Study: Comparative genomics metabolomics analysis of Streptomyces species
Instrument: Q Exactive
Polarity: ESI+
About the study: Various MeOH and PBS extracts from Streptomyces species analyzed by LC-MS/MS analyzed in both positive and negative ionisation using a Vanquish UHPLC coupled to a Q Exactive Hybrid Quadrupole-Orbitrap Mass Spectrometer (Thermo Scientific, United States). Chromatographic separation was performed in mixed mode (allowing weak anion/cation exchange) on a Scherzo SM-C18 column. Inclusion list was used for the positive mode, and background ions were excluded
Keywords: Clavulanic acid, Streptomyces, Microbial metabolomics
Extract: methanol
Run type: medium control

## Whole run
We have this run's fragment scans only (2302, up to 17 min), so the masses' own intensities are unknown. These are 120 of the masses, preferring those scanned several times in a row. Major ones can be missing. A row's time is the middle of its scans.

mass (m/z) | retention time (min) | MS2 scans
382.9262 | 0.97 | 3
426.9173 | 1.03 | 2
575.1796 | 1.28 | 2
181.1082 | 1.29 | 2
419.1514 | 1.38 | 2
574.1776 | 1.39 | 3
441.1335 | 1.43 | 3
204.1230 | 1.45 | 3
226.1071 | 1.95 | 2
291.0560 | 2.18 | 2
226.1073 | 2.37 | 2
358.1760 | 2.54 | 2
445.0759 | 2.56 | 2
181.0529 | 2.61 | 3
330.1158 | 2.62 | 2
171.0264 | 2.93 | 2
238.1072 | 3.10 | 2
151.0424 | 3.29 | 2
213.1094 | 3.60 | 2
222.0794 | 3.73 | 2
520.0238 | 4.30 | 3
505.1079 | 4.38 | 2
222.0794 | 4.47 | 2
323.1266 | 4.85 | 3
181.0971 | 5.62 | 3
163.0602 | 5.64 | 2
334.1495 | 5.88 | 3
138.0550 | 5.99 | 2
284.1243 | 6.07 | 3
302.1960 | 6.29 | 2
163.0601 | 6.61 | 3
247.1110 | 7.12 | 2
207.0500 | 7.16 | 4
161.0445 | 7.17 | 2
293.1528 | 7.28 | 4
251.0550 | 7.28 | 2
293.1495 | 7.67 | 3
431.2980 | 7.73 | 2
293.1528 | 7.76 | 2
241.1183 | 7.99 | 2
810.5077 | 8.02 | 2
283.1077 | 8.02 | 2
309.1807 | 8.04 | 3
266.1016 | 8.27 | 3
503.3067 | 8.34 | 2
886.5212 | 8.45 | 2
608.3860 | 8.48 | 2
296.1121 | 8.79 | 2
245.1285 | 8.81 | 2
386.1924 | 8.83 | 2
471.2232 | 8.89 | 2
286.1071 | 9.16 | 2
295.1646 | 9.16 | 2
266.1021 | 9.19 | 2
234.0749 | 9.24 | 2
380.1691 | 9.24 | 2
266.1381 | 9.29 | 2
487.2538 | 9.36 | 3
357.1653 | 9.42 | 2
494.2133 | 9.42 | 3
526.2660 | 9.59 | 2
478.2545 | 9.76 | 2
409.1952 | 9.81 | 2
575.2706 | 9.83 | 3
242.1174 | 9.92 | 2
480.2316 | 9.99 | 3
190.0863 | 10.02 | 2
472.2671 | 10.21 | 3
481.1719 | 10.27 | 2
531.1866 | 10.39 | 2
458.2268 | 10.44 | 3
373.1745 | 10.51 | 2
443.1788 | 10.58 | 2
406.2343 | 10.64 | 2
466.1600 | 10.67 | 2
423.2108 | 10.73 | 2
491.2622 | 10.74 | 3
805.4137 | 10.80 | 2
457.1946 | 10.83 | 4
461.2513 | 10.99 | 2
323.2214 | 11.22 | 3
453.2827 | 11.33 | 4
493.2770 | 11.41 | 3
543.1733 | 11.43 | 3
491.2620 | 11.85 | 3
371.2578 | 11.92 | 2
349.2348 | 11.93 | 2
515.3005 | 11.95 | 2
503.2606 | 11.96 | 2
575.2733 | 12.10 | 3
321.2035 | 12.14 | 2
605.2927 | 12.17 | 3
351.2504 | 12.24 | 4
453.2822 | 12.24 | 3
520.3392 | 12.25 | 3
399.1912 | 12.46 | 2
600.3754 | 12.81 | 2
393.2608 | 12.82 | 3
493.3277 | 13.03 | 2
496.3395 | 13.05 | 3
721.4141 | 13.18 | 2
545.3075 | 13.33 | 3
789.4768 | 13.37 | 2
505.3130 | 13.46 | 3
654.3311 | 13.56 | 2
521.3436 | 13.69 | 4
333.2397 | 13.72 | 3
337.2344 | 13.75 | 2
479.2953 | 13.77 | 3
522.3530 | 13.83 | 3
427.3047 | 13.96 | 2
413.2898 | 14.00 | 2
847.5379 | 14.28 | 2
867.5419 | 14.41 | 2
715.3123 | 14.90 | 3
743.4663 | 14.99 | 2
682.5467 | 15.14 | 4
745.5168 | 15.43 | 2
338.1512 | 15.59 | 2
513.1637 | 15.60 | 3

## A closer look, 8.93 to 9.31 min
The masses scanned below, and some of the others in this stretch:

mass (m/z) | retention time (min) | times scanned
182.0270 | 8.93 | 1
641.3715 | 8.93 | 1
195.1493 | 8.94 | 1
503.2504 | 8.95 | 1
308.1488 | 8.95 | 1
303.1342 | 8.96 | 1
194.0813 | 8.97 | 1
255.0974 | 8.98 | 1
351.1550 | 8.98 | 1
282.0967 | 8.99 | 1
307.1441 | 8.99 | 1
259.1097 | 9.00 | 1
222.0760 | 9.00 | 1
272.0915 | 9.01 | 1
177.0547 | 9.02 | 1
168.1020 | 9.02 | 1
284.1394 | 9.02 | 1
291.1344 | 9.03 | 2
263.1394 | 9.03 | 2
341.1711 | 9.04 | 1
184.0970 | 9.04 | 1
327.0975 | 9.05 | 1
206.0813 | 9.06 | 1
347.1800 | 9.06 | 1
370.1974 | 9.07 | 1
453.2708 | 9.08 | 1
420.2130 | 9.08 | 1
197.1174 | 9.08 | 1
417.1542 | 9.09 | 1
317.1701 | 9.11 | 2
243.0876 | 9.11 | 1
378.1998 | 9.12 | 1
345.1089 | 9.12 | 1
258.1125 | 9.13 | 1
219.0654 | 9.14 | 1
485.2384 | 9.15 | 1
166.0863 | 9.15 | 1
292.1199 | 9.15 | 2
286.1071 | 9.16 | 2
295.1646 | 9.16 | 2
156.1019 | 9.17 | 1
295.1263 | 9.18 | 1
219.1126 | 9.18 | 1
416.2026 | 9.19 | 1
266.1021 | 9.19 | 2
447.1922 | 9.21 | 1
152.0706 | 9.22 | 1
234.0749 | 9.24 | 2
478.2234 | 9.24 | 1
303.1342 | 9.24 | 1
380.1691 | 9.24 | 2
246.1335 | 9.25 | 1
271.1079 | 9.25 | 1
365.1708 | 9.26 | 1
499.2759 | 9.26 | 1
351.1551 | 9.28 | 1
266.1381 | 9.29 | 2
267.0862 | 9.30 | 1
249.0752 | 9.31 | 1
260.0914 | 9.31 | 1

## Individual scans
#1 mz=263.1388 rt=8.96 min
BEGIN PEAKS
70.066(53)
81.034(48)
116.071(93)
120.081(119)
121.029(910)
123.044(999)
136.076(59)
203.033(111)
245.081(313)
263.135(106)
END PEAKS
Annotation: Likely formula C14H18N2O3 ([M+H]+, ion C14H19N2O3+). Estimated probability 0.74.
Peak formulas, by exact mass:
  136.076 = C8H10NO+
  123.044 = C7H7O2+
  121.029 = C7H5O2+
  120.081 = C8H10N+
  116.071 = C5H10NO2+
  81.034 = C5H5O+
  70.066 = C4H8N+

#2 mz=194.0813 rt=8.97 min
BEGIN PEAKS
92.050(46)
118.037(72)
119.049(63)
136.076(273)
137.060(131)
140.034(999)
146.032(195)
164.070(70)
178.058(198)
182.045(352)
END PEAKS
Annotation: Best ion formula, uncertain: C10H12NO3+. Estimated probability 0.79.
Peak formulas, by exact mass:
  164.070 = C9H10NO2+ loss of CH2O
  140.034 = C6H6NO3+ loss of C4H6
  137.060 = C8H9O2+ loss of C2H3NO
  136.076 = C8H10NO+ loss of C2H2O2
  119.049 = C8H7O+ loss of C2H5NO2
  92.050 = C6H6N+

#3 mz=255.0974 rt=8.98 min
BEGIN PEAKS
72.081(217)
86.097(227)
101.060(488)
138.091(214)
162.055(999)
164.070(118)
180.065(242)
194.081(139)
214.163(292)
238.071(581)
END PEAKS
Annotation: Composition C11H15N2O5+; not identified further. Estimated probability 0.97.
Peak formulas, by exact mass:
  238.071 = C11H12NO5+ loss of NH3
  194.081 = C10H12NO3+ loss of CH3NO2
  180.065 = C9H10NO3+ loss of C2H5NO2
  164.070 = C9H10NO2+ loss of C2H5NO3
  162.055 = C9H8NO2+ loss of C2H7NO3
  138.091 = C8H12NO+
  101.060 = C5H9O2+
  86.097 = C5H12N+
  72.081 = C4H10N+

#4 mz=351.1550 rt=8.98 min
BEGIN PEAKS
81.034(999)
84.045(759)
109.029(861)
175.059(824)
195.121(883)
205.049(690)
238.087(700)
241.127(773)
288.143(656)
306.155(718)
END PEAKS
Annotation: Best ion formula, uncertain: C17H23N2O6+. Estimated probability 0.69.
Peak formulas, by exact mass:
  238.087 = C15H12NO2+
  205.049 = C11H9O4+
  109.029 = C6H5O2+
  84.045 = C4H6NO+
  81.034 = C5H5O+

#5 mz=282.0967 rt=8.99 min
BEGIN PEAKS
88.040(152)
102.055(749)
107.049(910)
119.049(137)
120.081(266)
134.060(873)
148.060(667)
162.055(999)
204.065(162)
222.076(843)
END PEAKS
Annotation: Likely formula C13H15NO6 ([M+H]+, ion C13H16NO6+). Estimated probability 0.96.
Peak formulas, by exact mass:
  222.076 = C11H12NO4+ loss of C2H4O2
  204.065 = C11H10NO3+ loss of C2H6O3
  162.055 = C9H8NO2+
  148.060 = C5H10NO4+
  134.060 = C8H8NO+
  120.081 = C8H10N+
  119.049 = C8H7O+
  107.049 = C7H7O+
  102.055 = C4H8NO2+
  88.040 = C3H6NO2+

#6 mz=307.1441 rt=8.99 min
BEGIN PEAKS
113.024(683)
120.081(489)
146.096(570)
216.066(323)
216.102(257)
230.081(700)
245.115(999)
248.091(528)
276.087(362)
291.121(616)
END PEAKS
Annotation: Composition C19H19N2O2+; not identified further. A better scan would help confirm this.

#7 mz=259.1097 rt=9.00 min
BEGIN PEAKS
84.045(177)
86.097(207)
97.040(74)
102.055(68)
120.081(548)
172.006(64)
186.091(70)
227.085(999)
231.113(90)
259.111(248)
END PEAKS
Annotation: Tentatively COC(=O)CCCCC1SCC2NC(=O)NC21 or a related isomer (C11H18N2O3S, [M+H]+). Estimated probability 0.54.
Peak formulas, by exact mass:
  259.111 = precursor
  227.085 = C10H15N2O2S+ loss of CH4O
  172.006 = C6H6NO3S+ loss of C5H13N
  120.081 = C8H10N+
  102.055 = C4H8NO2+
  97.040 = C4H5N2O+
  86.097 = C5H12N+
  84.045 = C4H6NO+

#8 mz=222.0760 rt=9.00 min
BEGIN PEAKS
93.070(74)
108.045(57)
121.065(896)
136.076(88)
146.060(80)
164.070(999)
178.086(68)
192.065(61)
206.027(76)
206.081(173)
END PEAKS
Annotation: Best ion formula, uncertain: C11H12NO4+. Estimated probability 0.66.
Peak formulas, by exact mass:
  178.086 = C10H12NO2+ loss of CO2
  164.070 = C9H10NO2+ loss of C2H2O2
  146.060 = C9H8NO+ loss of C2H4O3
  136.076 = C8H10NO+ loss of C3H2O3
  121.065 = C8H9O+
  108.045 = C6H6NO+
  93.070 = C7H9+

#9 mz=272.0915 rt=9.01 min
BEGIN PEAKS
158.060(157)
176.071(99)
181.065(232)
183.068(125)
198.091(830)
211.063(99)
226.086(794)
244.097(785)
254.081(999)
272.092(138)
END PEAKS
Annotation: Composition C15H14NO4+; not identified further. Estimated probability 0.99.
Peak formulas, by exact mass:
  272.092 = precursor
  254.081 = C15H12NO3+ loss of H2O
  244.097 = C14H14NO3+ loss of CO
  226.086 = C14H12NO2+ loss of CH2O2
  198.091 = C13H12NO+ loss of C2H2O3
  183.068 = C12H9NO+•
  181.065 = C13H9O+ loss of C2H5NO3
  176.071 = C10H10NO2+ loss of C5H4O2
  158.060 = C10H8NO+

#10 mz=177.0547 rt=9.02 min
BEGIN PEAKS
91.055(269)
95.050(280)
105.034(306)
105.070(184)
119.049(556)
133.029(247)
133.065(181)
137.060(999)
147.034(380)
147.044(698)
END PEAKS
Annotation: Composition C10H9O3+; not identified further. Estimated probability 1.00.
Peak formulas, by exact mass:
  147.044 = C9H7O2+ loss of CH2O
  133.065 = C9H9O+ loss of CO2
  133.029 = C8H5O2+ loss of C2H4O
  119.049 = C8H7O+ loss of C2H2O2
  105.070 = C8H9+ loss of C2O3
  105.034 = C7H5O+ loss of C3H4O2
  95.050 = C6H7O+ loss of C4H2O2
  91.055 = C7H7+ loss of C3H2O3
Possible structures for C10H10O4 [M+H-H2O]+ (probability):
  Methyl caffeate, COC(=O)C=Cc1ccc(O)c(O)c1 (12%)
  Piperonyl acetate, CC(=O)OCc1ccc2c(c1)OCO2 (4%)
  none of these (84%)

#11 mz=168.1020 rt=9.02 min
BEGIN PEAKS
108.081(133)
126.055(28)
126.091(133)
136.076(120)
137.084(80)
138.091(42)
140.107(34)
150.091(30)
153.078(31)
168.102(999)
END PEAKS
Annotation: Composition C9H14NO2+; not identified further. Estimated probability 0.92.
Peak formulas, by exact mass:
  168.102 = precursor
  153.078 = C8H11NO2+•
  150.091 = C9H12NO+ loss of H2O
  140.107 = C8H14NO+ loss of CO
  138.091 = C8H12NO+ loss of CH2O
  137.084 = C8H11NO+•
  136.076 = C8H10NO+ loss of CH4O
  126.091 = C7H12NO+ loss of C2H2O
  126.055 = C6H8NO2+ loss of C3H6
  108.081 = C7H10N+ loss of C2H4O2

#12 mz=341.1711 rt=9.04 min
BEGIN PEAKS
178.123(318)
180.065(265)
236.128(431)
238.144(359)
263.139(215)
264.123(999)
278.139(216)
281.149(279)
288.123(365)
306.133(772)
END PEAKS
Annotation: Best ion formula, uncertain: C16H25N2O6+. Estimated probability 0.65.
Peak formulas, by exact mass:
  306.133 = C16H20NO5+ loss of H2O + NH3
  288.123 = C16H18NO4+ loss of 2 H2O + NH3
  281.149 = C14H21N2O4+ loss of C2H4O2
  278.139 = C15H20NO4+ loss of CH5NO2
  264.123 = C14H18NO4+ loss of C2H7NO2
  263.139 = C14H19N2O3+ loss of C2H6O3
  238.144 = C13H20NO3+
  236.128 = C13H18NO3+
  180.065 = C9H10NO3+
  178.123 = C11H16NO+

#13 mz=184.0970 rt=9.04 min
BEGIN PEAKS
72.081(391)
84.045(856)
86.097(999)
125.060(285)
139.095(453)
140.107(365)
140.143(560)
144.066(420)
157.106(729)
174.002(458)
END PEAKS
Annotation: Likely formula C9H13NO3 ([M+H]+, ion C9H14NO3+). Estimated probability 0.87.
Peak formulas, by exact mass:
  144.066 = C6H10NO3+ loss of C3H4
  140.107 = C8H14NO+ loss of CO2
  125.060 = C7H9O2+ loss of C2H5NO
  86.097 = C5H12N+ loss of C4H2O3
  84.045 = C4H6NO+
  72.081 = C4H10N+

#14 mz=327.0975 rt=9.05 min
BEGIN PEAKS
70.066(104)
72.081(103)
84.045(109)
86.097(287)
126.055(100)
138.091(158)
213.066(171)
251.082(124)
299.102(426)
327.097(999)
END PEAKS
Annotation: Best ion formula, uncertain: C17H15N2O5+. Estimated probability 0.85.
Peak formulas, by exact mass:
  327.097 = precursor
  299.102 = C16H15N2O4+ loss of CO
  251.082 = C15H11N2O2+ loss of C2H4O3
  213.066 = C12H9N2O2+
  126.055 = C6H8NO2+
  84.045 = C4H6NO+
  70.066 = C4H8N+

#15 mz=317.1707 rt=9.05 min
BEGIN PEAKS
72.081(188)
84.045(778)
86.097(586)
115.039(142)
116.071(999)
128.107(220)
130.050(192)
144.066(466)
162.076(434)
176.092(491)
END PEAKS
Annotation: Likely formula C14H24N2O6 ([M+H]+, ion C14H25N2O6+). Estimated probability 0.99.
Peak formulas, by exact mass:
  176.092 = C7H14NO4+
  162.076 = C6H12NO4+
  144.066 = C6H10NO3+
  130.050 = C5H8NO3+
  128.107 = C7H14NO+
  116.071 = C5H10NO2+
  115.039 = C5H7O3+
  86.097 = C5H12N+
  84.045 = C4H6NO+
  72.081 = C4H10N+
Possible structures for C14H24N2O6 [M+H]+ (probability):
  CC(=O)NC(CC(C)C)C(=O)NC(CCCC(=O)O)C(=O)O (in silico) (8%)
  COC(=O)CCC(NC(=O)C(CC(C)C)NC(C)=O)C(=O)O (7%)
  none of these (85%)

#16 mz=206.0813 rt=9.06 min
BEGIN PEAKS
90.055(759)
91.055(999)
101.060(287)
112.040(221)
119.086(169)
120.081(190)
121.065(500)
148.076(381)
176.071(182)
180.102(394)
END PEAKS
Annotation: Likely formula C11H11NO3 ([M+H]+, ion C11H12NO3+). Estimated probability 0.84.
Peak formulas, by exact mass:
  176.071 = C10H10NO2+ loss of CH2O
  148.076 = C9H10NO+ loss of C2H2O2
  121.065 = C8H9O+ loss of C3H3NO2
  120.081 = C8H10N+ loss of C3H2O3
  119.086 = C9H11+ loss of C2HNO3
  112.040 = C5H6NO2+ loss of C6H6O
  101.060 = C5H9O2+
  91.055 = C7H7+
  90.055 = C3H8NO2+

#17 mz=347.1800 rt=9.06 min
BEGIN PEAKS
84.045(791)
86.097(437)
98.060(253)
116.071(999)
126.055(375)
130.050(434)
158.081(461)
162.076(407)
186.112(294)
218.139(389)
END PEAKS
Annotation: Precursor loses C5H7NO3 to 218.139. Fragments with one fitting formula: 158.081 C7H12NO3+, 130.050 C5H8NO3+, 126.055 C6H8NO2+, 116.071 C5H10NO2+, 98.060 C5H8NO+, 86.097 C5H12N+, 84.045 C4H6NO+. Often a marker: 86.097 (leucine or isoleucine immonium), 84.045 (glutamate or glutamine fragment); isomers are possible. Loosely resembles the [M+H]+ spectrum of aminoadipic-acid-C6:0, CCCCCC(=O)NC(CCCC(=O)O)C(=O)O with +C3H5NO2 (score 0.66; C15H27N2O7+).

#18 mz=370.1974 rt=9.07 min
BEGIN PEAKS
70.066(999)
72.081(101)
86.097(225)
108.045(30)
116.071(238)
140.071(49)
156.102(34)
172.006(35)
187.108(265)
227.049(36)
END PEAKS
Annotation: Likely formula C17H27N3O6 ([M+H]+, ion C17H28N3O6+). Estimated probability 0.91.
Peak formulas, by exact mass:
  187.108 = C8H15N2O3+
  140.071 = C7H10NO2+
  116.071 = C5H10NO2+
  86.097 = C5H12N+
  72.081 = C4H10N+
  70.066 = C4H8N+

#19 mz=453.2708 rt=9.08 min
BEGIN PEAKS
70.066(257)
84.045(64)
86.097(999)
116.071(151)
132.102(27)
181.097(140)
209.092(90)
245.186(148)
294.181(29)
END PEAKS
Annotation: Composition C22H37N4O6+; not identified further. Estimated probability 0.98.
Peak formulas, by exact mass:
  245.186 = C12H25N2O3+
  209.092 = C10H13N2O3+
  181.097 = C9H13N2O2+
  116.071 = C5H10NO2+
  86.097 = C5H12N+
  84.045 = C4H6NO+
  70.066 = C4H8N+

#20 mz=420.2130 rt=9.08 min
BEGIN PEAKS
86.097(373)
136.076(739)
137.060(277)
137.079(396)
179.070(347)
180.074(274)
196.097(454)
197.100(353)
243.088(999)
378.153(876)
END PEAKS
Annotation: Likely formula C21H29N3O6 ([M+H]+, ion C21H30N3O6+). Estimated probability 0.75.
Peak formulas, by exact mass:
  243.088 = C11H15O6+
  196.097 = C10H14NO3+
  179.070 = C10H11O3+
  137.060 = C8H9O2+
  136.076 = C8H10NO+
  86.097 = C5H12N+

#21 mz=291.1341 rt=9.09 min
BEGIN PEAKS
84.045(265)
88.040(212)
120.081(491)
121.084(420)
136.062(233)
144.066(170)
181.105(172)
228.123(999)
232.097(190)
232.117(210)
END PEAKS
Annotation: Best ion formula, uncertain: C15H19N2O4+. Estimated probability 0.61.
Peak formulas, by exact mass:
  232.097 = C13H14NO3+ loss of C2H5NO
  144.066 = C6H10NO3+
  120.081 = C8H10N+
  88.040 = C3H6NO2+
  84.045 = C4H6NO+

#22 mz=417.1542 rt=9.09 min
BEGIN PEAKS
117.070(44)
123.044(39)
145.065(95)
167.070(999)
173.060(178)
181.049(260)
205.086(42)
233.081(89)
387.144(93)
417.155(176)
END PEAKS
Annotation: Composition C22H25O8+; not identified further. Estimated probability 0.99.
Peak formulas, by exact mass:
  417.155 = precursor
  387.144 = C21H23O7+ loss of CH2O
  233.081 = C13H13O4+
  205.086 = C12H13O3+
  181.049 = C9H9O4+
  173.060 = C11H9O2+
  167.070 = C9H11O3+
  145.065 = C10H9O+
  117.070 = C9H9+
Possible structures for C22H26O9 [M+H-H2O]+ (probability):
  Ciwujiatone, COc1cc(C(=O)C2COC(c3cc(OC)c(O)c(OC)c3)C2CO)cc(OC)c1O (34%)
  none of these (66%)

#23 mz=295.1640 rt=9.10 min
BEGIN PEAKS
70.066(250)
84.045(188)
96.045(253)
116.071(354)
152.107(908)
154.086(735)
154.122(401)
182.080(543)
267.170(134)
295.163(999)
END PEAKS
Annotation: Precursor loses CO to 267.170. Fragments with one fitting formula: 154.122 C9H16NO+, 154.086 C8H12NO2+, 152.107 C9H14NO+, 116.071 C5H10NO2+, 96.045 C5H6NO+, 84.045 C4H6NO+. Often a marker: 84.045 (glutamate or glutamine fragment); isomers are possible.

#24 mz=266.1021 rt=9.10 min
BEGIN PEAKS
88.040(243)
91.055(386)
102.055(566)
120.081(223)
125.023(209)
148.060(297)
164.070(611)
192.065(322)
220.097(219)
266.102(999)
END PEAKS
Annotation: Likely formula C13H15NO5 ([M+H]+, ion C13H16NO5+). Estimated probability 0.84.
Peak formulas, by exact mass:
  266.102 = precursor
  220.097 = C12H14NO3+ loss of CH2O2
  192.065 = C10H10NO3+ loss of C3H6O2
  164.070 = C9H10NO2+
  148.060 = C5H10NO4+
  125.023 = C6H5O3+
  120.081 = C8H10N+
  102.055 = C4H8NO2+
  91.055 = C7H7+
  88.040 = C3H6NO2+

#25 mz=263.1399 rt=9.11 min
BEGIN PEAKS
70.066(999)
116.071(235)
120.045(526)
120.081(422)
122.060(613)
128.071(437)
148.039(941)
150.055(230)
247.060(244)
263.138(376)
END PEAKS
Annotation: Fragments with one fitting formula: 150.055 C8H8NO2+, 148.039 C8H6NO2+, 128.071 C6H10NO2+, 122.060 C7H8NO+, 120.081 C8H10N+, 116.071 C5H10NO2+. Often a marker: 120.081 (phenylalanine immonium); isomers are possible.

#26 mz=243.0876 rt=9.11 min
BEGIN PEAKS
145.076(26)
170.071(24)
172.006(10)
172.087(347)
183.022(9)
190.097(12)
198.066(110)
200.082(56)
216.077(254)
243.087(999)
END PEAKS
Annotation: [M+H]+ of lumichrome (C12H10N4O2); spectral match. Cc1cc2nc3[nH]c(=O)[nH]c(=O)c3nc2cc1C.
Peak formulas, by exact mass:
  243.087 = precursor
  216.077 = C11H10N3O2+ loss of HCN
  200.082 = C11H10N3O+ loss of HNCO
  198.066 = C11H8N3O+ loss of CH3NO
  172.087 = C10H10N3+ loss of C2HNO2
  170.071 = C10H8N3+ loss of C2H3NO2
  145.076 = C9H9N2+ loss of C3H2N2O2

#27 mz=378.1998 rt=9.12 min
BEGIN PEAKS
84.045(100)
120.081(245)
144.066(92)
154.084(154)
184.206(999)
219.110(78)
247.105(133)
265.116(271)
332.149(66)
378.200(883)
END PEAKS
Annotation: Best ion formula, uncertain: C17H29N3NaO5+. A better scan would help confirm this. Estimated probability 0.80.
Peak formulas, by exact mass:
  378.200 = precursor
  265.116 = C11H18N2NaO4+
  247.105 = C11H16N2NaO3+
  219.110 = C10H16N2NaO2+
  184.206 = C12H26N+
  154.084 = C6H13NNaO2+
  144.066 = C6H10NO3+
  120.081 = C8H10N+
  84.045 = C4H6NO+

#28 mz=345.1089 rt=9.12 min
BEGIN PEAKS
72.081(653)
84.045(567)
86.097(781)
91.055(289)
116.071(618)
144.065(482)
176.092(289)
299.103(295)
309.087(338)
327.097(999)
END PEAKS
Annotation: Fragments with one fitting formula: 144.065 C6H10NO3+, 116.071 C5H10NO2+, 91.055 C7H7+, 86.097 C5H12N+, 84.045 C4H6NO+. Often a marker: 91.055 (benzyl or tropylium), 86.097 (leucine or isoleucine immonium), 84.045 (glutamate or glutamine fragment); isomers are possible.

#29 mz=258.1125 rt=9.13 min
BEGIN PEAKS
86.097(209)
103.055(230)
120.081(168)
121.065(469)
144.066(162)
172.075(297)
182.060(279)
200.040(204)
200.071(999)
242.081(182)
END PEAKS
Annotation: Likely formula C15H15NO3 ([M+H]+, ion C15H16NO3+). Estimated probability 0.75.
Peak formulas, by exact mass:
  242.081 = C14H12NO3+ loss of CH4
  200.071 = C12H10NO2+ loss of C3H6O
  182.060 = C12H8NO+ loss of C3H8O2
  172.075 = C11H10NO+ loss of C4H6O2
  144.066 = C6H10NO3+
  121.065 = C8H9O+
  120.081 = C8H10N+
  103.055 = C8H7+

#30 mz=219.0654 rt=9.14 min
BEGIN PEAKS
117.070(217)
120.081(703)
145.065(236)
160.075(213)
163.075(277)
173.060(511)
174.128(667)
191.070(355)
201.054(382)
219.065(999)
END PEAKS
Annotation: Precursor loses H2O to 201.054, CO to 191.070, CH2O2 to 173.060, C2H2O3 to 145.065. Fragments with one fitting formula: 145.065 C10H9O+, 117.070 C9H9+.

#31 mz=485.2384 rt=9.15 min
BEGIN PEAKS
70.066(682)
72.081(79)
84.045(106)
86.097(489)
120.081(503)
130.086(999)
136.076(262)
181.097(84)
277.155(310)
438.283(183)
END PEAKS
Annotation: Likely formula C25H32N4O6 ([M+H]+, ion C25H33N4O6+). Estimated probability 0.88.
Peak formulas, by exact mass:
  277.155 = C15H21N2O3+
  181.097 = C9H13N2O2+
  136.076 = C8H10NO+
  130.086 = C6H12NO2+
  120.081 = C8H10N+
  86.097 = C5H12N+
  84.045 = C4H6NO+
  72.081 = C4H10N+
  70.066 = C4H8N+
Possible structures for C25H32N4O6 [M+H]+ (probability):
  COC(=O)C1CCCN1C(=O)C(Cc1ccccc1)NC(=O)C1CCCN1C(=O)C1CCC(=O)N1 (in silico) (18%)
  none of these (82%)

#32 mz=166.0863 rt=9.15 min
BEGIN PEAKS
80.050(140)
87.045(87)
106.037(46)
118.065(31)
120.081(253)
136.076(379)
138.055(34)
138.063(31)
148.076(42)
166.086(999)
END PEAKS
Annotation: Composition C9H12NO2+; not identified further. Estimated probability 1.00.
Peak formulas, by exact mass:
  166.086 = precursor
  148.076 = C9H10NO+ loss of H2O
  138.055 = C7H8NO2+ loss of C2H4
  136.076 = C8H10NO+ loss of CH2O
  120.081 = C8H10N+ loss of CH2O2
  118.065 = C8H8N+ loss of CH4O2
  87.045 = C4H7O2+ loss of C5H5N
  80.050 = C5H6N+ loss of C4H6O2

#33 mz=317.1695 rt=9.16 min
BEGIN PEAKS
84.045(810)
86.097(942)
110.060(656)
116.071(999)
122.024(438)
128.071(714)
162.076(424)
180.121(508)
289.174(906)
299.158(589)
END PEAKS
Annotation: Likely formula C14H24N2O6 ([M+H]+, ion C14H25N2O6+). A better scan would help confirm this. Estimated probability 0.73.
Peak formulas, by exact mass:
  162.076 = C6H12NO4+
  128.071 = C6H10NO2+
  122.024 = C6H4NO2+
  116.071 = C5H10NO2+
  110.060 = C6H8NO+
  86.097 = C5H12N+
  84.045 = C4H6NO+
Possible structures for C14H24N2O6 [M+H]+ (probability):
  CC(=O)NC(CC(C)C)C(=O)NC(CCCC(=O)O)C(=O)O (in silico) (6%)
  COC(=O)CCC(NC(=O)C(CC(C)C)NC(C)=O)C(=O)O (5%)
  none of these (89%)

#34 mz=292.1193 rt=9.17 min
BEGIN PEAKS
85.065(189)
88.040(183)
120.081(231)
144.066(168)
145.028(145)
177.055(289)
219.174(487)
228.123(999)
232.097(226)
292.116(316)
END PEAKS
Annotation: Fragments with one fitting formula: 144.066 C6H10NO3+, 120.081 C8H10N+, 88.040 C3H6NO2+, 85.065 C5H9O+. Often a marker: 120.081 (phenylalanine immonium); isomers are possible.

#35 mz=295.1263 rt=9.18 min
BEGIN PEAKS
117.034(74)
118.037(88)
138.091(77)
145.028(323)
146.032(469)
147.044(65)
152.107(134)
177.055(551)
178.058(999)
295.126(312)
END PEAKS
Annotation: Best ion formula, uncertain: C12H20N2NaO5+. Another ion of the same compound would help confirm this. Estimated probability 0.79.
Peak formulas, by exact mass:
  295.126 = precursor
  177.055 = C10H9O3+
  152.107 = C9H14NO+
  147.044 = C9H7O2+
  145.028 = C9H5O2+
  138.091 = C8H12NO+
  117.034 = C8H5O+

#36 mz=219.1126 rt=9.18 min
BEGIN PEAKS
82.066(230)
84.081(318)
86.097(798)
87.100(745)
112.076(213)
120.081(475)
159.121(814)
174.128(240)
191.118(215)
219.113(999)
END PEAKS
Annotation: Best ion formula, uncertain: C12H15N2O2+.

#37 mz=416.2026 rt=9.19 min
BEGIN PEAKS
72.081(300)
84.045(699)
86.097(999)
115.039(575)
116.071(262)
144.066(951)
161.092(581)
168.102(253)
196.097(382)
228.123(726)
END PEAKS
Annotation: Best ion formula, uncertain: C18H30N3O8+. Estimated probability 0.58.
Peak formulas, by exact mass:
  228.123 = C11H18NO4+
  196.097 = C10H14NO3+
  168.102 = C9H14NO2+
  161.092 = C6H13N2O3+
  144.066 = C6H10NO3+
  116.071 = C5H10NO2+
  115.039 = C5H7O3+
  86.097 = C5H12N+
  84.045 = C4H6NO+
  72.081 = C4H10N+

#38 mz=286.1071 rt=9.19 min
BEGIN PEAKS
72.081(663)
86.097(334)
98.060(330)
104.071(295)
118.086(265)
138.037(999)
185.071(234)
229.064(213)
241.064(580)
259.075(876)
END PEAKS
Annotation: Best ion formula, uncertain: C16H16NO4+. A better scan would help confirm this. Much of the strong signal is not assigned to this ion.

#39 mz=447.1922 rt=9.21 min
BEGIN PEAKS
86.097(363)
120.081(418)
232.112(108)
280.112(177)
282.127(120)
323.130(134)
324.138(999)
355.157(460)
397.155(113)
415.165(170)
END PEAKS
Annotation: Fragments with one fitting formula: 120.081 C8H10N+, 86.097 C5H12N+. Often a marker: 120.081 (phenylalanine immonium), 86.097 (leucine or isoleucine immonium); isomers are possible. Formula candidates: C26H27N2O5+, score 0.30.

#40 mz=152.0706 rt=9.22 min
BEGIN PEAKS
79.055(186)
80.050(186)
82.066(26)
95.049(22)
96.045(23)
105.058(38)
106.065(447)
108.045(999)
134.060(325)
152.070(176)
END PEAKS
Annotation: Composition C8H10NO2+; not identified further. Possibly formed in the source. Estimated probability 1.00.
Peak formulas, by exact mass:
  152.070 = precursor
  134.060 = C8H8NO+ loss of H2O
  108.045 = C6H6NO+ loss of C2H4O
  106.065 = C7H8N+ loss of CH2O2
  80.050 = C5H6N+ loss of C3H4O2
  79.055 = C6H7+ loss of C2H3NO2

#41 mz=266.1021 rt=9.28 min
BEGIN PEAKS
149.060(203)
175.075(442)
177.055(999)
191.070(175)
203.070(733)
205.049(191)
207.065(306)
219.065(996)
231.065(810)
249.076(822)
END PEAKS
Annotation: Composition C13H16NO5+; not identified further. Estimated probability 0.99.
Peak formulas, by exact mass:
  249.076 = C13H13O5+ loss of NH3
  231.065 = C13H11O4+ loss of H2O + NH3
  219.065 = C12H11O4+ loss of CH5NO
  207.065 = C11H11O4+ loss of C2H5NO
  205.049 = C11H9O4+ loss of C2H7NO
  203.070 = C12H11O3+ loss of CH5NO2
  191.070 = C11H11O3+ loss of C2H5NO2
  177.055 = C10H9O3+ loss of C3H7NO2
  175.075 = C11H11O2+ loss of C2H5NO3
  149.060 = C9H9O2+

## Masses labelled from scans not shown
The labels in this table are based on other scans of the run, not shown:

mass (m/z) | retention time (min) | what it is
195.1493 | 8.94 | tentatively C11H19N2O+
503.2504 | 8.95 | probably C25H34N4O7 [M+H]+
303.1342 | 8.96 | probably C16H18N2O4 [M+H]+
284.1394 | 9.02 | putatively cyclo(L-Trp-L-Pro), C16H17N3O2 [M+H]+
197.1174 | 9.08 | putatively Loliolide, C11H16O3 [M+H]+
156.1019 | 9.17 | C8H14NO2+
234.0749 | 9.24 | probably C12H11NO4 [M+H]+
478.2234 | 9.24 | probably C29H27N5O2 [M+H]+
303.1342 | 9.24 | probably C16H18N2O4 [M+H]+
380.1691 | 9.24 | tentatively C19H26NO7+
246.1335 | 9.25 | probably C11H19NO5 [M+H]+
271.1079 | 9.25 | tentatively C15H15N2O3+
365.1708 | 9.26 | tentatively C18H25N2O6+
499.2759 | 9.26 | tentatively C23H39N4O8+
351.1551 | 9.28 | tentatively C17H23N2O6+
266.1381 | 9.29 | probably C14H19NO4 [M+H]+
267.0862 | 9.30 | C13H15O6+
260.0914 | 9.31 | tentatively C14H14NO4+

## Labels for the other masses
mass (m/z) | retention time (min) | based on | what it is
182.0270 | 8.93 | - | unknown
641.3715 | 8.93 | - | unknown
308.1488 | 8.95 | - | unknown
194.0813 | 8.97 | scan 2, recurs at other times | tentatively C10H12NO3+ (perhaps background, or a peak's tail)
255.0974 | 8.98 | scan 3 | C11H15N2O5+
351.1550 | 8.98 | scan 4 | tentatively C17H23N2O6+
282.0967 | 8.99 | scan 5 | probably C13H15NO6 [M+H]+
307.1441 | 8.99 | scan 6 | probably C19H19N2O2+
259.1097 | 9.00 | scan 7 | tentatively COC(=O)CCCCC1SCC2NC(=O)NC21 or an isomer, C11H18N2O3S [M+H]+
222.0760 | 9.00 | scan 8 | tentatively C11H12NO4+
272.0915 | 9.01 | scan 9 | C15H14NO4+
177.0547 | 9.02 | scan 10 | C10H9O3+
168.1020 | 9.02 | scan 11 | C9H14NO2+
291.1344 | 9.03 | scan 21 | tentatively C15H19N2O4+
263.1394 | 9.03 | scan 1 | probably C14H18N2O3 [M+H]+
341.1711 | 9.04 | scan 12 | tentatively C16H25N2O6+
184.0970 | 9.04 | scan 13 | probably C9H13NO3 [M+H]+
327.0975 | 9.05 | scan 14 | tentatively C17H15N2O5+
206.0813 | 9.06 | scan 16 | probably C11H11NO3 [M+H]+
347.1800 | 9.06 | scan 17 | unknown
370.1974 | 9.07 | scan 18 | probably C17H27N3O6 [M+H]+
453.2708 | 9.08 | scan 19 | C22H37N4O6+
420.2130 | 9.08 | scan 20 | probably C21H29N3O6 [M+H]+
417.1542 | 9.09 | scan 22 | C22H25O8+
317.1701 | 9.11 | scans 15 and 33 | probably C14H24N2O6 [M+H]+
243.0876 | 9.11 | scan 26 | putatively lumichrome, C12H10N4O2 [M+H]+
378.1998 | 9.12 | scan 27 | tentatively C17H29N3NaO5+
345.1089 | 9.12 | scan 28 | unknown
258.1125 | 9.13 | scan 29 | probably C15H15NO3 [M+H]+
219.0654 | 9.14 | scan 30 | unknown
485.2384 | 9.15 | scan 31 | probably C25H32N4O6 [M+H]+
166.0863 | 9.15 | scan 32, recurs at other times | C9H12NO2+ (perhaps background, or a peak's tail)
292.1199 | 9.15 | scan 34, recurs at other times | unknown (perhaps background, or a peak's tail)
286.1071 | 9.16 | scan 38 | tentatively C16H16NO4+ (the spectrum may be mixed)
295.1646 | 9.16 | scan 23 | unknown
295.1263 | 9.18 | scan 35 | tentatively C12H20N2NaO5+
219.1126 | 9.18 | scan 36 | tentatively C12H15N2O2+
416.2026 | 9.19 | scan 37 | tentatively C18H30N3O8+
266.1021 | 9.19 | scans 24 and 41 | probably C13H15NO5 [M+H]+
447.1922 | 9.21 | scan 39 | unknown
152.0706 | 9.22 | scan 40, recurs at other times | C8H10NO2+ (perhaps background, or a peak's tail)
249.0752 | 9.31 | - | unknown